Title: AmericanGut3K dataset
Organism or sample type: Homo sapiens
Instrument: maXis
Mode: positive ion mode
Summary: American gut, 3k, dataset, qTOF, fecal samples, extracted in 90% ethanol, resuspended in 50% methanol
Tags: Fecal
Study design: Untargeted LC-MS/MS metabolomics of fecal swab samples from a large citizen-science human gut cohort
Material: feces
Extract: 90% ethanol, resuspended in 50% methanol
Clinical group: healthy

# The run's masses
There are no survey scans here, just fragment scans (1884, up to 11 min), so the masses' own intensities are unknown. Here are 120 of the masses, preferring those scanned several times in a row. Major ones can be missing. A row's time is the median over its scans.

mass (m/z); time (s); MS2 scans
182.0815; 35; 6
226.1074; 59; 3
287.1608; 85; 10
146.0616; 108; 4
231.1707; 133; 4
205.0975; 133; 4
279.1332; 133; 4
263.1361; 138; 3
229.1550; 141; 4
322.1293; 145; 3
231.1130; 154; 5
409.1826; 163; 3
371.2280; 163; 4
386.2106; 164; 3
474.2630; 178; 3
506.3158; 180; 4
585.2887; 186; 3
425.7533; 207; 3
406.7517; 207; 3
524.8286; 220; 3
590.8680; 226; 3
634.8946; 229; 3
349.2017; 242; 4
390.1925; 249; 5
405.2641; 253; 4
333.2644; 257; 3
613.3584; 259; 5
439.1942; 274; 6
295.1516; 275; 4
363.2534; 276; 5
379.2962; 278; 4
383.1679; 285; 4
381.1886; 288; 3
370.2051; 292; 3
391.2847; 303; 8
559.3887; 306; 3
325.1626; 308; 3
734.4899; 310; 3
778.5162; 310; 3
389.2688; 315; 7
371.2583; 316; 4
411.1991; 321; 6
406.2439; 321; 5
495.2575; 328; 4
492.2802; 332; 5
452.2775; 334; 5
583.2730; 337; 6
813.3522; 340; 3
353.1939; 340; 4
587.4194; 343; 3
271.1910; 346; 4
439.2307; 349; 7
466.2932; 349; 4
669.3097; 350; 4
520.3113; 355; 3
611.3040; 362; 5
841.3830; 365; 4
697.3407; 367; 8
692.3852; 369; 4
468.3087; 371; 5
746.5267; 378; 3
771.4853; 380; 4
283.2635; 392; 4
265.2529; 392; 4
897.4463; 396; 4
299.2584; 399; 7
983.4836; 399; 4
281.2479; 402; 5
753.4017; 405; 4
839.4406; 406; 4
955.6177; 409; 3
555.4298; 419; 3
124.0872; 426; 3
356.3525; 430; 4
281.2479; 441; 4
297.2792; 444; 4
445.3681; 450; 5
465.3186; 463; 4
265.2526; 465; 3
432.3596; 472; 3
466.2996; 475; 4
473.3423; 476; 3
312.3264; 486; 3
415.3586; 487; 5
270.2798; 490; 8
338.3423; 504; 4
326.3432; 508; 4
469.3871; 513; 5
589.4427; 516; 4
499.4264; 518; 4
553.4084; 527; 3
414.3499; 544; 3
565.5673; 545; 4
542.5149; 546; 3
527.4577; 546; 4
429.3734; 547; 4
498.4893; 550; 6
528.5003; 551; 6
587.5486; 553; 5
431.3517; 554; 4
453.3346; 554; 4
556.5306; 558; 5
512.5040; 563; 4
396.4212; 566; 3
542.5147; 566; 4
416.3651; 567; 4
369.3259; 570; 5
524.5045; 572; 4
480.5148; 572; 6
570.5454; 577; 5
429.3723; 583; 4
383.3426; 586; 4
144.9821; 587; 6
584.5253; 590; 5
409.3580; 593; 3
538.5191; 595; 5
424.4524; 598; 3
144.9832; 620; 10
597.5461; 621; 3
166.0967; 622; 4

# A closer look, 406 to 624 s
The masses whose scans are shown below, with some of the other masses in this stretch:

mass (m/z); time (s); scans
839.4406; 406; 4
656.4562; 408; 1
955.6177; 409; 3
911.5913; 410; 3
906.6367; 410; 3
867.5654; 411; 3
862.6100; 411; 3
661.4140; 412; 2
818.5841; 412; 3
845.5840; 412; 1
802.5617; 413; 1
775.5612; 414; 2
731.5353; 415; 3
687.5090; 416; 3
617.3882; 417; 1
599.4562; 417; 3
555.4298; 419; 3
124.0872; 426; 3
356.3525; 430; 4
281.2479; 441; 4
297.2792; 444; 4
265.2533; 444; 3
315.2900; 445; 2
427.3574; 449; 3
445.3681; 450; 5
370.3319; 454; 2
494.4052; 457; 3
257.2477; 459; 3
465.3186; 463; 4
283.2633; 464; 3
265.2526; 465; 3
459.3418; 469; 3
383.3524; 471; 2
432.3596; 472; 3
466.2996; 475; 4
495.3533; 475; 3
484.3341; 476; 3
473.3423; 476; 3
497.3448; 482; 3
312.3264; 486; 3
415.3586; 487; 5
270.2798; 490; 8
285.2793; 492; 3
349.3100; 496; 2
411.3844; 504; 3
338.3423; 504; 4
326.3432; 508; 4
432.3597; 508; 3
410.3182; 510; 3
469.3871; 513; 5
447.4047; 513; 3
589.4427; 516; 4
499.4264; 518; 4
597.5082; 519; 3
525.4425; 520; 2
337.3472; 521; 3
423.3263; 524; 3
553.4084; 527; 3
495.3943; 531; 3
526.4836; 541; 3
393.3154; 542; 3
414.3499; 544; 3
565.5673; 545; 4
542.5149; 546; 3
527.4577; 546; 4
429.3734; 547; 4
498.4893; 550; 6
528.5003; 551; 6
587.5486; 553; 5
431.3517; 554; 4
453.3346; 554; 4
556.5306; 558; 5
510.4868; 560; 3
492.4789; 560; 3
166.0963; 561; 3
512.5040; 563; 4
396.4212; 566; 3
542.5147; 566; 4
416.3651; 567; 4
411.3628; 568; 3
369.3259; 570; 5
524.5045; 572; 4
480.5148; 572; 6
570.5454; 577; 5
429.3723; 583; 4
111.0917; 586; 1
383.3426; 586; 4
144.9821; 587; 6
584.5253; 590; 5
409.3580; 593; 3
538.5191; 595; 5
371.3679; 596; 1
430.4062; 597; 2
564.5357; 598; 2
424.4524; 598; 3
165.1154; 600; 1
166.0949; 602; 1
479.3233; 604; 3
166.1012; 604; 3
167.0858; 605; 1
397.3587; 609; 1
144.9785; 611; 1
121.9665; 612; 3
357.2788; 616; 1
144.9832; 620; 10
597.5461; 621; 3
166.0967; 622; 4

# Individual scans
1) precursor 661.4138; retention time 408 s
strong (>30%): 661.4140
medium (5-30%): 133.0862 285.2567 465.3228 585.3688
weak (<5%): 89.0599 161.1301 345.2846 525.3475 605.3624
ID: Composition C32H62NaO12+; not identified further. This scan alone may not settle the call.

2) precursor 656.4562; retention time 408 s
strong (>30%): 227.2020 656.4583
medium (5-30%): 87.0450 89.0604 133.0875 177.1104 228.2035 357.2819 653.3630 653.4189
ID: Likely CCCCCCCCCCCC(=O)OCCOCCOCCOCCOCCOCCOCCOCCOCCOC(C)=O or a close isomer (C32H62O12, [M+NH4]+). Class: Fatty Acyls. This scan alone may not settle the call.
Annotated peaks:
- 87.0450 C4H7O2+
- 89.0604 C4H9O2+
- 227.2020 C14H27O2+
- 656.4583 C32H66NO12+ precursor

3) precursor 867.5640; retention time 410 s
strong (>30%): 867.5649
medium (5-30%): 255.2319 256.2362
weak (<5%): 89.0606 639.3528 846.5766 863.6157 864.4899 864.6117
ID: Best ion formula, uncertain: C42H84NaO16+. This ion alone may not settle the call.

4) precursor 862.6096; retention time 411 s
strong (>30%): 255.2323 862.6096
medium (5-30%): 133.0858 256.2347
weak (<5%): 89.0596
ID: Likely CCCCCCCCCCCCCC(=O)OCCOCCOCCOCCOCCOCCOCCOCCOCCOCCOCCOCCOCCOCCO or a close isomer (C42H84O16, [M+NH4]+). Class: Fatty Acyls.
Annotated peaks:
- 89.0596 C4H9O2+
- 133.0858 C6H13O3+
- 255.2323 C16H31O2+
- 862.6096 C42H88NO16+ precursor

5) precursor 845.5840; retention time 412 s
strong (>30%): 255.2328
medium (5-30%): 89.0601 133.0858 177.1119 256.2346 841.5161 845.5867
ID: Appears at about the same time as scan 4, and together they fit one molecule, C42H84O16, as [M+NH4]+ there and [M+H]+ here. [M+H]+ of C42H84O16; a weak lead is CCCCCCCCCCCCCC(=O)OCCOCCOCCOCCOCCOCCOCCOCCOCCOCCOCCOCCOCCOCCO or something close to it.
Annotated peaks:
- 89.0601 C4H9O2+
- 133.0858 C6H13O3+
- 177.1119 C8H17O4+
- 255.2328 C16H31O2+
- 845.5867 C42H85O16+ precursor

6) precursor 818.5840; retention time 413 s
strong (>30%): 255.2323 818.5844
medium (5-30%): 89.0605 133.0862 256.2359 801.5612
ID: Likely CCCCCCCCCCCCCC(=O)OCCOCCOCCOCCOCCOCCOCCOCCOCCOCCOCCOCCOCCO or a close isomer (C40H80O15, [M+NH4]+).
Annotated peaks:
- 89.0605 C4H9O2+
- 133.0862 C6H13O3+
- 255.2323 C16H31O2+
- 801.5612 C40H81O15+ (loss of NH3)
- 818.5844 C40H84NO15+ precursor

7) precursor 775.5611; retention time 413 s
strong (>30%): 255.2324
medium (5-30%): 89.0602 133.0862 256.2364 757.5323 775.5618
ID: Best ion formula, uncertain: C39H81O14+. The selected precursor is its M+2 isotope peak.

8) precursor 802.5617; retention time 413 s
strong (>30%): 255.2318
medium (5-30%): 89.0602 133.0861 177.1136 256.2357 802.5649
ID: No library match. No confident formula. Fragments with one fitting formula: 133.0861 C6H13O3+, 89.0602 C4H9O2+.

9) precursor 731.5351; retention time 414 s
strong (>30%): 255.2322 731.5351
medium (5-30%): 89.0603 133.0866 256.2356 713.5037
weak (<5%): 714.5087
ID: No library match. Ranked ion formulas (unconfirmed): C38H75N4O7S+, score 0.14. Fragments with one fitting formula: 133.0866 C6H13O3+, 89.0603 C4H9O2+.

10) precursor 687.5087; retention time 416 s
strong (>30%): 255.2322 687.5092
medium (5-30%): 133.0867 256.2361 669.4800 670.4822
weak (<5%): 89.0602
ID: Best ion formula, uncertain: C35H73O12+. The selected precursor is its M+2 isotope peak.

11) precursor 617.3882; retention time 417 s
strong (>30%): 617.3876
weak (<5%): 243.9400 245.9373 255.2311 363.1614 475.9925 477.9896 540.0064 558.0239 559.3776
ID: Best ion formula, uncertain: C30H58NaO11+. This scan alone may not settle the call.

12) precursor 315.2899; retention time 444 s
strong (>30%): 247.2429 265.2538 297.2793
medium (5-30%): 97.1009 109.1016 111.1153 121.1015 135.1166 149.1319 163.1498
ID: Likely formula C19H38O3 ([M+H]+, ion C19H39O3+). Class: Fatty Acyls.
Ranked candidates for C19H38O3 [M+H]+:
- methyl 10-hydroxyoctadecanoate, CCCCCCCCC(O)CCCCCCCCC(=O)OC, p=0.15
- methyl 11-hydroxyoctadecanoate, CCCCCCCC(O)CCCCCCCCCC(=O)OC, p=0.11
- Methyl 12-hydroxyoctadecanoate, CCCCCCC(O)CCCCCCCCCCC(=O)OC, p=0.09
- methyl 13-hydroxyoctadecanoate, CCCCCC(O)CCCCCCCCCCCC(=O)OC, p=0.09
- methyl (9R)-9-hydroxyoctadecanoate, CCCCCCCCCC(O)CCCCCCCC(=O)OC, p=0.09
- something else, p=0.47
Annotated peaks:
- 97.1009 C7H13+
- 109.1016 C8H13+
- 121.1015 C9H13+
- 135.1166 C10H15+
- 149.1319 C11H17+
- 247.2429 C18H31+
- 265.2538 C18H33O+
- 297.2793 C19H37O2+ (loss of H2O)

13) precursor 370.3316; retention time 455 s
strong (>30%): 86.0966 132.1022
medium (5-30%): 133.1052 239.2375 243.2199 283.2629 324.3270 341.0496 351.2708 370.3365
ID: Likely formula C22H43NO3 ([M+H]+, ion C22H44NO3+). Class: Carboxylic acids and derivatives.
Ranked candidates for C22H43NO3 [M+H]+:
- Leu-C16:0, CCCCCCCCCCCCCCCC(=O)NC(CC(C)C)C(=O)O, p=0.39
- N-Palmitoyl isoleucine, CCCCCCCCCCCCCCCC(=O)NC(C(=O)O)C(C)CC, p=0.15
- something else, p=0.46
Annotated peaks:
- 86.0966 C5H12N+
- 132.1022 C6H14NO2+
- 239.2375 C16H31O+
- 283.2629 C18H35O2+ (loss of C4H9NO)
- 324.3270 C21H42NO+ (loss of CH2O2)
- 370.3365 C22H44NO3+ precursor

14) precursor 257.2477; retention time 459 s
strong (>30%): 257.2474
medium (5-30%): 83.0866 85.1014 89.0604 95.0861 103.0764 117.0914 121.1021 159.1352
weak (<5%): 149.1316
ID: Composition C16H33O2+; not identified further. Class: Fatty Acyls.
Ranked candidates for C16H32O2 [M+H]+:
- Methyl pentadecanoate, CCCCCCCCCCCCCCC(=O)OC, p=0.46
- Tetradecyl acetate, CCCCCCCCCCCCCCOC(C)=O, p=0.05
- something else, p=0.49
Annotated peaks:
- 83.0866 C6H11+
- 85.1014 C6H13+
- 95.0861 C7H11+
- 103.0764 C5H11O2+
- 117.0914 C6H13O2+
- 121.1021 C9H13+
- 257.2474 C16H33O2+ precursor

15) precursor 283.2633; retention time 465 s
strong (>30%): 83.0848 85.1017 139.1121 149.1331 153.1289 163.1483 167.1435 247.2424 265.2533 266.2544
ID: Composition C18H35O2+; not identified further.
Annotated peaks:
- 83.0848 C6H11+
- 85.1017 C6H13+
- 139.1121 C9H15O+
- 149.1331 C11H17+
- 167.1435 C11H19O+
- 247.2424 C18H31+ (loss of 2 H2O)
- 265.2533 C18H33O+ (loss of H2O)

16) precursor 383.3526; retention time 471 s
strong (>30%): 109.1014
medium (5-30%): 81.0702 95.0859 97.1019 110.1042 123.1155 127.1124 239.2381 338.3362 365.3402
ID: Composition C24H47O3+; not identified further.
Annotated peaks:
- 81.0702 C6H9+
- 95.0859 C7H11+
- 97.1019 C7H13+
- 109.1014 C8H13+
- 127.1124 C8H15O+
- 239.2381 C16H31O+

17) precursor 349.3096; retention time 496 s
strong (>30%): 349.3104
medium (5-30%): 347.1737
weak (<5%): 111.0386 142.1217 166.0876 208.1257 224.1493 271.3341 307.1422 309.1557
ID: Best ion formula, uncertain: C23H41O2+. This scan alone may not settle the call.

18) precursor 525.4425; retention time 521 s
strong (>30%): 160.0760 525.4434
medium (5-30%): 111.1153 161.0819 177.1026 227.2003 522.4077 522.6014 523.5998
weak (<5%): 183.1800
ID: Likely formula C34H56N2O2 ([M+H]+, ion C34H57N2O2+). Class: Indoles and derivatives. This scan alone may not settle the call.
Annotated peaks:
- 160.0760 C10H10NO+
- 177.1026 C10H13N2O+
- 227.2003 C14H27O2+
- 525.4434 C34H57N2O2+ precursor

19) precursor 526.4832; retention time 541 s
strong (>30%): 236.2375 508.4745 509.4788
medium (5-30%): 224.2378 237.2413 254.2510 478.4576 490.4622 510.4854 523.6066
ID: Composition C32H64NO4+; not identified further.
Annotated peaks:
- 224.2378 C15H30N+
- 236.2375 C16H30N+
- 490.4622 C32H60NO2+ (loss of 2 H2O)
- 508.4745 C32H62NO3+ (loss of H2O)

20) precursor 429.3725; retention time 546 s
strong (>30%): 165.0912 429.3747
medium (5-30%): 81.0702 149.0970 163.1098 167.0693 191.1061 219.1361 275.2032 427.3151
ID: Composition C29H49O2+; not identified further.
Annotated peaks:
- 81.0702 C6H9+
- 149.0970 C10H13O+
- 165.0912 C10H13O2+
- 429.3747 C29H49O2+ precursor

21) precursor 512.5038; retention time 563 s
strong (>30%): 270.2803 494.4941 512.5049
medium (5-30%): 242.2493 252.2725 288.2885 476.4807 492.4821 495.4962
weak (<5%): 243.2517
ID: Likely formula C32H65NO3 ([M+H]+, ion C32H66NO3+).
Annotated peaks:
- 242.2493 C15H32NO+
- 270.2803 C17H36NO+
- 494.4941 C32H64NO2+ (loss of H2O)
- 512.5049 C32H66NO3+ precursor

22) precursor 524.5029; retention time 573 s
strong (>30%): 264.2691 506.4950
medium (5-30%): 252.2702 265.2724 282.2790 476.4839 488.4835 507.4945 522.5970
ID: Lipid: Cer 18:1;O2/15:0 (C33H65NO3, [M+H]+). Double-bond positions are not determined.
Annotated peaks:
- 252.2702 C17H34N+
- 264.2691 C18H34N+
- 282.2790 C18H36NO+
- 476.4839 C32H62NO+ (loss of CH4O2)
- 488.4835 C33H62NO+ (loss of 2 H2O)
- 506.4950 C33H64NO2+ (loss of H2O)

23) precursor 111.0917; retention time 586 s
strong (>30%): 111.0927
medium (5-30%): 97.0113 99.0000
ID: Best ion formula, uncertain: C6H11N2+. This scan alone may not settle the call.

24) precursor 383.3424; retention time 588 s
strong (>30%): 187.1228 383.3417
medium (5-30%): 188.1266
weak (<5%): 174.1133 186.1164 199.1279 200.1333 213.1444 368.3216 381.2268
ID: Best ion formula, uncertain: C26H43N2+. This scan alone may not settle the call.
Annotated peaks:
- 187.1228 C12H15N2+
- 383.3417 C26H43N2+ precursor

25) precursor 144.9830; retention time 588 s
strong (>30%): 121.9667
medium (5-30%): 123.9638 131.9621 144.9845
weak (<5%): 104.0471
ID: Reads as inorganic or metal-containing ion.

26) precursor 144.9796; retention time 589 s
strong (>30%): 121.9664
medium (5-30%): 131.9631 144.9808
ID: Reads as inorganic or metal-containing ion.

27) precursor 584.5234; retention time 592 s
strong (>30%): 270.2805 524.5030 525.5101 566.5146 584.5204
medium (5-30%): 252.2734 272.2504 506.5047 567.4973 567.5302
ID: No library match. No confident formula. Precursor loses NH3 to 567.4973, H2O to 566.5146, C2H4O2 to 524.5030.

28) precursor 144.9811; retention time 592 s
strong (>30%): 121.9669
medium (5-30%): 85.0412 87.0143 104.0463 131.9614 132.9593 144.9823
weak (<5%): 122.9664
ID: Reads as inorganic or metal-containing ion.

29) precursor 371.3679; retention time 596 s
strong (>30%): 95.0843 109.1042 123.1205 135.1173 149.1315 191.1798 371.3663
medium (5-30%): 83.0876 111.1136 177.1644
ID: Composition C27H47+; not identified further. This scan alone may not settle the call.

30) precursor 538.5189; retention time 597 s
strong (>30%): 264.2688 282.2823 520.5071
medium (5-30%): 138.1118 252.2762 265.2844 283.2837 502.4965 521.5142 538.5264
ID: Composition C34H68NO3+; not identified further. This scan alone may not settle the call.

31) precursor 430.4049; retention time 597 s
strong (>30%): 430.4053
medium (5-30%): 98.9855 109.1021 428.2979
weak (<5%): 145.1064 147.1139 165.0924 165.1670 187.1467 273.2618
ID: Best ion formula, uncertain: C29H52NO+. This scan alone may not settle the call.

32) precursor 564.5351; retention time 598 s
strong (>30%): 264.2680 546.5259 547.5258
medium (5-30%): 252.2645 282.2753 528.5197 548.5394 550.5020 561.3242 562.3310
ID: Composition C36H70NO3+; not identified further.

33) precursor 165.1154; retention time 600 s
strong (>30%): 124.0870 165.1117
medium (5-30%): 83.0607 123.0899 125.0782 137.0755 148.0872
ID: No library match. No confident formula. Fragments with one fitting formula: 148.0872 C8H10N3+, 124.0870 C6H10N3+, 83.0607 C4H7N2+.

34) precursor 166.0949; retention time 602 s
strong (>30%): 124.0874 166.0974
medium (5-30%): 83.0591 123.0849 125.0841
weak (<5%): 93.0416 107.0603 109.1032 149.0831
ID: Likely formula C8H11N3O ([M+H]+, ion C8H12N3O+).
Ranked candidates for C8H11N3O [M+H]+:
- CC(=O)Nc1ccc(C)c(N)n1 (in silico), p=0.08
- CC(=O)Nc1cc(C)cc(N)n1 (in silico), p=0.04
- CC(=O)Nc1nc(N)ccc1C (in silico), p=0.03
- something else, p=0.85
Annotated peaks:
- 107.0603 C6H7N2+ (loss of C2H5NO)
- 124.0874 C6H10N3+ (loss of C2H2O)
- 166.0974 C8H12N3O+ precursor

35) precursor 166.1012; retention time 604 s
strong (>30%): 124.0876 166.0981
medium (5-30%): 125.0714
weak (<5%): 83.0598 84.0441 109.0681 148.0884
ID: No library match. No confident formula.

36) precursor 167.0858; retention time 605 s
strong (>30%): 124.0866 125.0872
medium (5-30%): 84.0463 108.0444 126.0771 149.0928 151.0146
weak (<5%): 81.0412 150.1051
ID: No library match. No confident formula.

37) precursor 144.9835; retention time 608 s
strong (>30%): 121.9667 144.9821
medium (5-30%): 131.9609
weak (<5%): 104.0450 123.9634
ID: Best ion formula, uncertain: C5H2N2NaS+. This scan alone may not settle the call. Some main peaks are unassigned, so the spectrum may be mixed.

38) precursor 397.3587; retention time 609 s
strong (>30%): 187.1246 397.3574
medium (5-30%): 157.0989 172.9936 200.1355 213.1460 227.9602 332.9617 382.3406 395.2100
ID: Best ion formula, uncertain: C27H45N2+. This scan alone may not settle the call.

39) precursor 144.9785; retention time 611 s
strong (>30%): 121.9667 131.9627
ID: Reads as inorganic or metal-containing ion.

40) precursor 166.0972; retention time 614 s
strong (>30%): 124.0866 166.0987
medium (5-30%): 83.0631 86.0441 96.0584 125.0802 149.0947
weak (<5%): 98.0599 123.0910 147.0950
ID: Likely formula C8H11N3O ([M+H]+, ion C8H12N3O+). This scan alone may not settle the call.
Annotated peaks:
- 98.0599 C5H8NO+ (loss of C3H4N2)
- 123.0910 C7H11N2+ (loss of HNCO)
- 124.0866 C6H10N3+ (loss of C2H2O)
- 166.0987 C8H12N3O+ precursor

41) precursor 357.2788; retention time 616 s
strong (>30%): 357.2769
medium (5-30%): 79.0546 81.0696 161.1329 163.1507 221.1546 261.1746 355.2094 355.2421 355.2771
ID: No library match. No confident formula. Fragments with one fitting formula: 161.1329 C12H17+, 81.0696 C6H9+, 79.0546 C6H7+.

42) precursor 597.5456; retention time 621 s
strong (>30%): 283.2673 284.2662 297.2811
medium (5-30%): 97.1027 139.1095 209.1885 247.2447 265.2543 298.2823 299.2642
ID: Composition C37H73O5+; not identified further. Some main peaks are unassigned, so the spectrum may be mixed.

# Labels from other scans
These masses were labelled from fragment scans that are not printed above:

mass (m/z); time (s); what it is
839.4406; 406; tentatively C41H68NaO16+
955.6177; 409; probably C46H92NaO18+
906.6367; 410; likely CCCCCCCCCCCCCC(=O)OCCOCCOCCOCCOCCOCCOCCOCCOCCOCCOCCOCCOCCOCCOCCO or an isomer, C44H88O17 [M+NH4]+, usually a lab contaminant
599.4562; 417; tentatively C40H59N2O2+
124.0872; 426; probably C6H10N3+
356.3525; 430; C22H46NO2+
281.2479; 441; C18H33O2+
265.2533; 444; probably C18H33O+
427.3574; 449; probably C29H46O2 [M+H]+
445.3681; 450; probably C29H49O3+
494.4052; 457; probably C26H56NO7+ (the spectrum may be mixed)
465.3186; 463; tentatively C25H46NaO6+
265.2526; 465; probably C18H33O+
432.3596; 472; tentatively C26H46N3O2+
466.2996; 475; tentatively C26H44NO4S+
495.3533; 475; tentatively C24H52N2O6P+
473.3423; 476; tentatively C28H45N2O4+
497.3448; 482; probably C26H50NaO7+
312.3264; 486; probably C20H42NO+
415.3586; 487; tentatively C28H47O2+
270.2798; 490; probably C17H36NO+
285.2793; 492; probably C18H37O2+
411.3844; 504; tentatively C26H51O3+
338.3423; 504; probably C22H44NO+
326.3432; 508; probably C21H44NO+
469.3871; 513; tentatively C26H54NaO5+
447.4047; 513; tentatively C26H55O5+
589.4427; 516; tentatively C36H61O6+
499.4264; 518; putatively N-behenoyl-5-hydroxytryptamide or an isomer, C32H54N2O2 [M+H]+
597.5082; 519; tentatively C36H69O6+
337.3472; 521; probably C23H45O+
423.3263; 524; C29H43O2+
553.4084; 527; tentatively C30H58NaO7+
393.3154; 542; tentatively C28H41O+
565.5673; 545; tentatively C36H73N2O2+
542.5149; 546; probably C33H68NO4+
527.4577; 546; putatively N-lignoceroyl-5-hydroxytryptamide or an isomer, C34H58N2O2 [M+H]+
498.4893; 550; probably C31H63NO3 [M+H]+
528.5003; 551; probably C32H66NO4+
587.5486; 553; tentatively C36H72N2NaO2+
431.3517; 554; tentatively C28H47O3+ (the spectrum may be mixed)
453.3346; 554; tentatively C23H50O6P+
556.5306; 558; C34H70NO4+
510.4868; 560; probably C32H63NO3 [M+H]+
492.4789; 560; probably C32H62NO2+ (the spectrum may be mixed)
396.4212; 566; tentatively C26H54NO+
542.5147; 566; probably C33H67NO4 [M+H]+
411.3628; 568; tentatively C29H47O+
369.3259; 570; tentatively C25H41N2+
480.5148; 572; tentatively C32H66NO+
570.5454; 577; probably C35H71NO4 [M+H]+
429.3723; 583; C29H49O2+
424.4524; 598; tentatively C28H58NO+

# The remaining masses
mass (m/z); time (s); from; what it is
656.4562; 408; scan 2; likely CCCCCCCCCCCC(=O)OCCOCCOCCOCCOCCOCCOCCOCCOCCOC(C)=O or an isomer, C32H62O12 [M+NH4]+, usually a lab contaminant
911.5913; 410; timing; probably [M+Na]+ of the molecule that gives 906.6367 (C44H88O17), usually a lab contaminant
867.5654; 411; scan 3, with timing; probably [M+Na]+ of the molecule that gives 862.6100 (C42H84O16), usually a lab contaminant
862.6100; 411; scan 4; likely CCCCCCCCCCCCCC(=O)OCCOCCOCCOCCOCCOCCOCCOCCOCCOCCOCCOCCOCCOCCO or an isomer, C42H84O16 [M+NH4]+, usually a lab contaminant
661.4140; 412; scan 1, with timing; probably [M+Na]+ of the molecule that gives 656.4562 (C32H62O12), usually a lab contaminant
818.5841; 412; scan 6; likely CCCCCCCCCCCCCC(=O)OCCOCCOCCOCCOCCOCCOCCOCCOCCOCCOCCOCCOCCO or an isomer, C40H80O15 [M+NH4]+, usually a lab contaminant
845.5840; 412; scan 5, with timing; probably [M+H]+ of the molecule that gives 862.6100 (C42H84O16), usually a lab contaminant
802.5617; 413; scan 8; unassigned
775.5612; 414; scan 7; perhaps an isotope peak of C39H81O14+
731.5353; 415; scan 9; unassigned
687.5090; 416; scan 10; perhaps an isotope peak of C35H73O12+
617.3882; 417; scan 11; tentatively C30H58NaO11+
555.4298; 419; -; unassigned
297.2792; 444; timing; probably [M+H-H2O]+ of the molecule that gives 315.2900 (C19H38O3)
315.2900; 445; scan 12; probably C19H38O3 [M+H]+
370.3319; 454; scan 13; probably C22H43NO3 [M+H]+
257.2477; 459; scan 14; C16H33O2+
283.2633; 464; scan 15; C18H35O2+
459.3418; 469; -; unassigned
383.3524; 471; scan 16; C24H47O3+
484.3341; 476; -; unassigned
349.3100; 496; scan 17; tentatively C23H41O2+
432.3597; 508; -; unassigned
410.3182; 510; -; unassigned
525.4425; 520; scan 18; probably C34H56N2O2 [M+H]+
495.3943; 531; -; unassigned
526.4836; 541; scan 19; C32H64NO4+
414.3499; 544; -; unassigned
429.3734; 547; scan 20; C29H49O2+
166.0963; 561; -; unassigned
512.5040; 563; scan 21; probably C32H65NO3 [M+H]+
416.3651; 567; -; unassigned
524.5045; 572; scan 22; Cer 18:1;O2/15:0, C33H65NO3 [M+H]+
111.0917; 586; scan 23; tentatively C6H11N2+
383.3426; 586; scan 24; tentatively C26H43N2+
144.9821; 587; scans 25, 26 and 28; probably an inorganic or metal-containing ion
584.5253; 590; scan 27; unassigned
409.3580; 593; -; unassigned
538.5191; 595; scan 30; probably C34H68NO3+
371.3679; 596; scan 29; probably C27H47+
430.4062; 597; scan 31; tentatively C29H52NO+
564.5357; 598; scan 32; probably C36H70NO3+
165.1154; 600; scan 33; unassigned
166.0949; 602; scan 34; probably C8H11N3O [M+H]+
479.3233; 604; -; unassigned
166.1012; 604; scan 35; unassigned
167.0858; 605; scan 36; unassigned
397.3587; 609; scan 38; tentatively C27H45N2+
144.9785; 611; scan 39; probably an inorganic or metal-containing ion
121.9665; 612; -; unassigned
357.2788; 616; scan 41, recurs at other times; unassigned (perhaps background, or a peak's tail)
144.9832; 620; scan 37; tentatively C5H2N2NaS+ (the spectrum may be mixed)
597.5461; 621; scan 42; probably C37H73O5+ (the spectrum may be mixed)
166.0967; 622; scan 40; probably C8H11N3O [M+H]+

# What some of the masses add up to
- At 408 s, 2 masses probably come from one molecule, likely CCCCCCCCCCCC(=O)OCCOCCOCCOCCOCCOCCOCCOCCOCCOC(C)=O or an isomer (C32H62O12), usually a lab contaminant: 656.4562 [M+NH4]+ and 661.4140 [M+Na]+.
- At 410 s, 2 masses probably come from one molecule, likely CCCCCCCCCCCCCC(=O)OCCOCCOCCOCCOCCOCCOCCOCCOCCOCCOCCOCCOCCOCCOCCO or an isomer (C44H88O17), usually a lab contaminant: 906.6367 [M+NH4]+ and 911.5913 [M+Na]+.
- At 411 s, 3 masses probably come from one molecule, likely CCCCCCCCCCCCCC(=O)OCCOCCOCCOCCOCCOCCOCCOCCOCCOCCOCCOCCOCCOCCO or an isomer (C42H84O16), usually a lab contaminant: 862.6100 [M+NH4]+, 845.5840 [M+H]+ and 867.5654 [M+Na]+.
- At 445 s, 2 masses probably come from one molecule, C19H38O3: 315.2900 [M+H]+ and 297.2792 [M+H-H2O]+.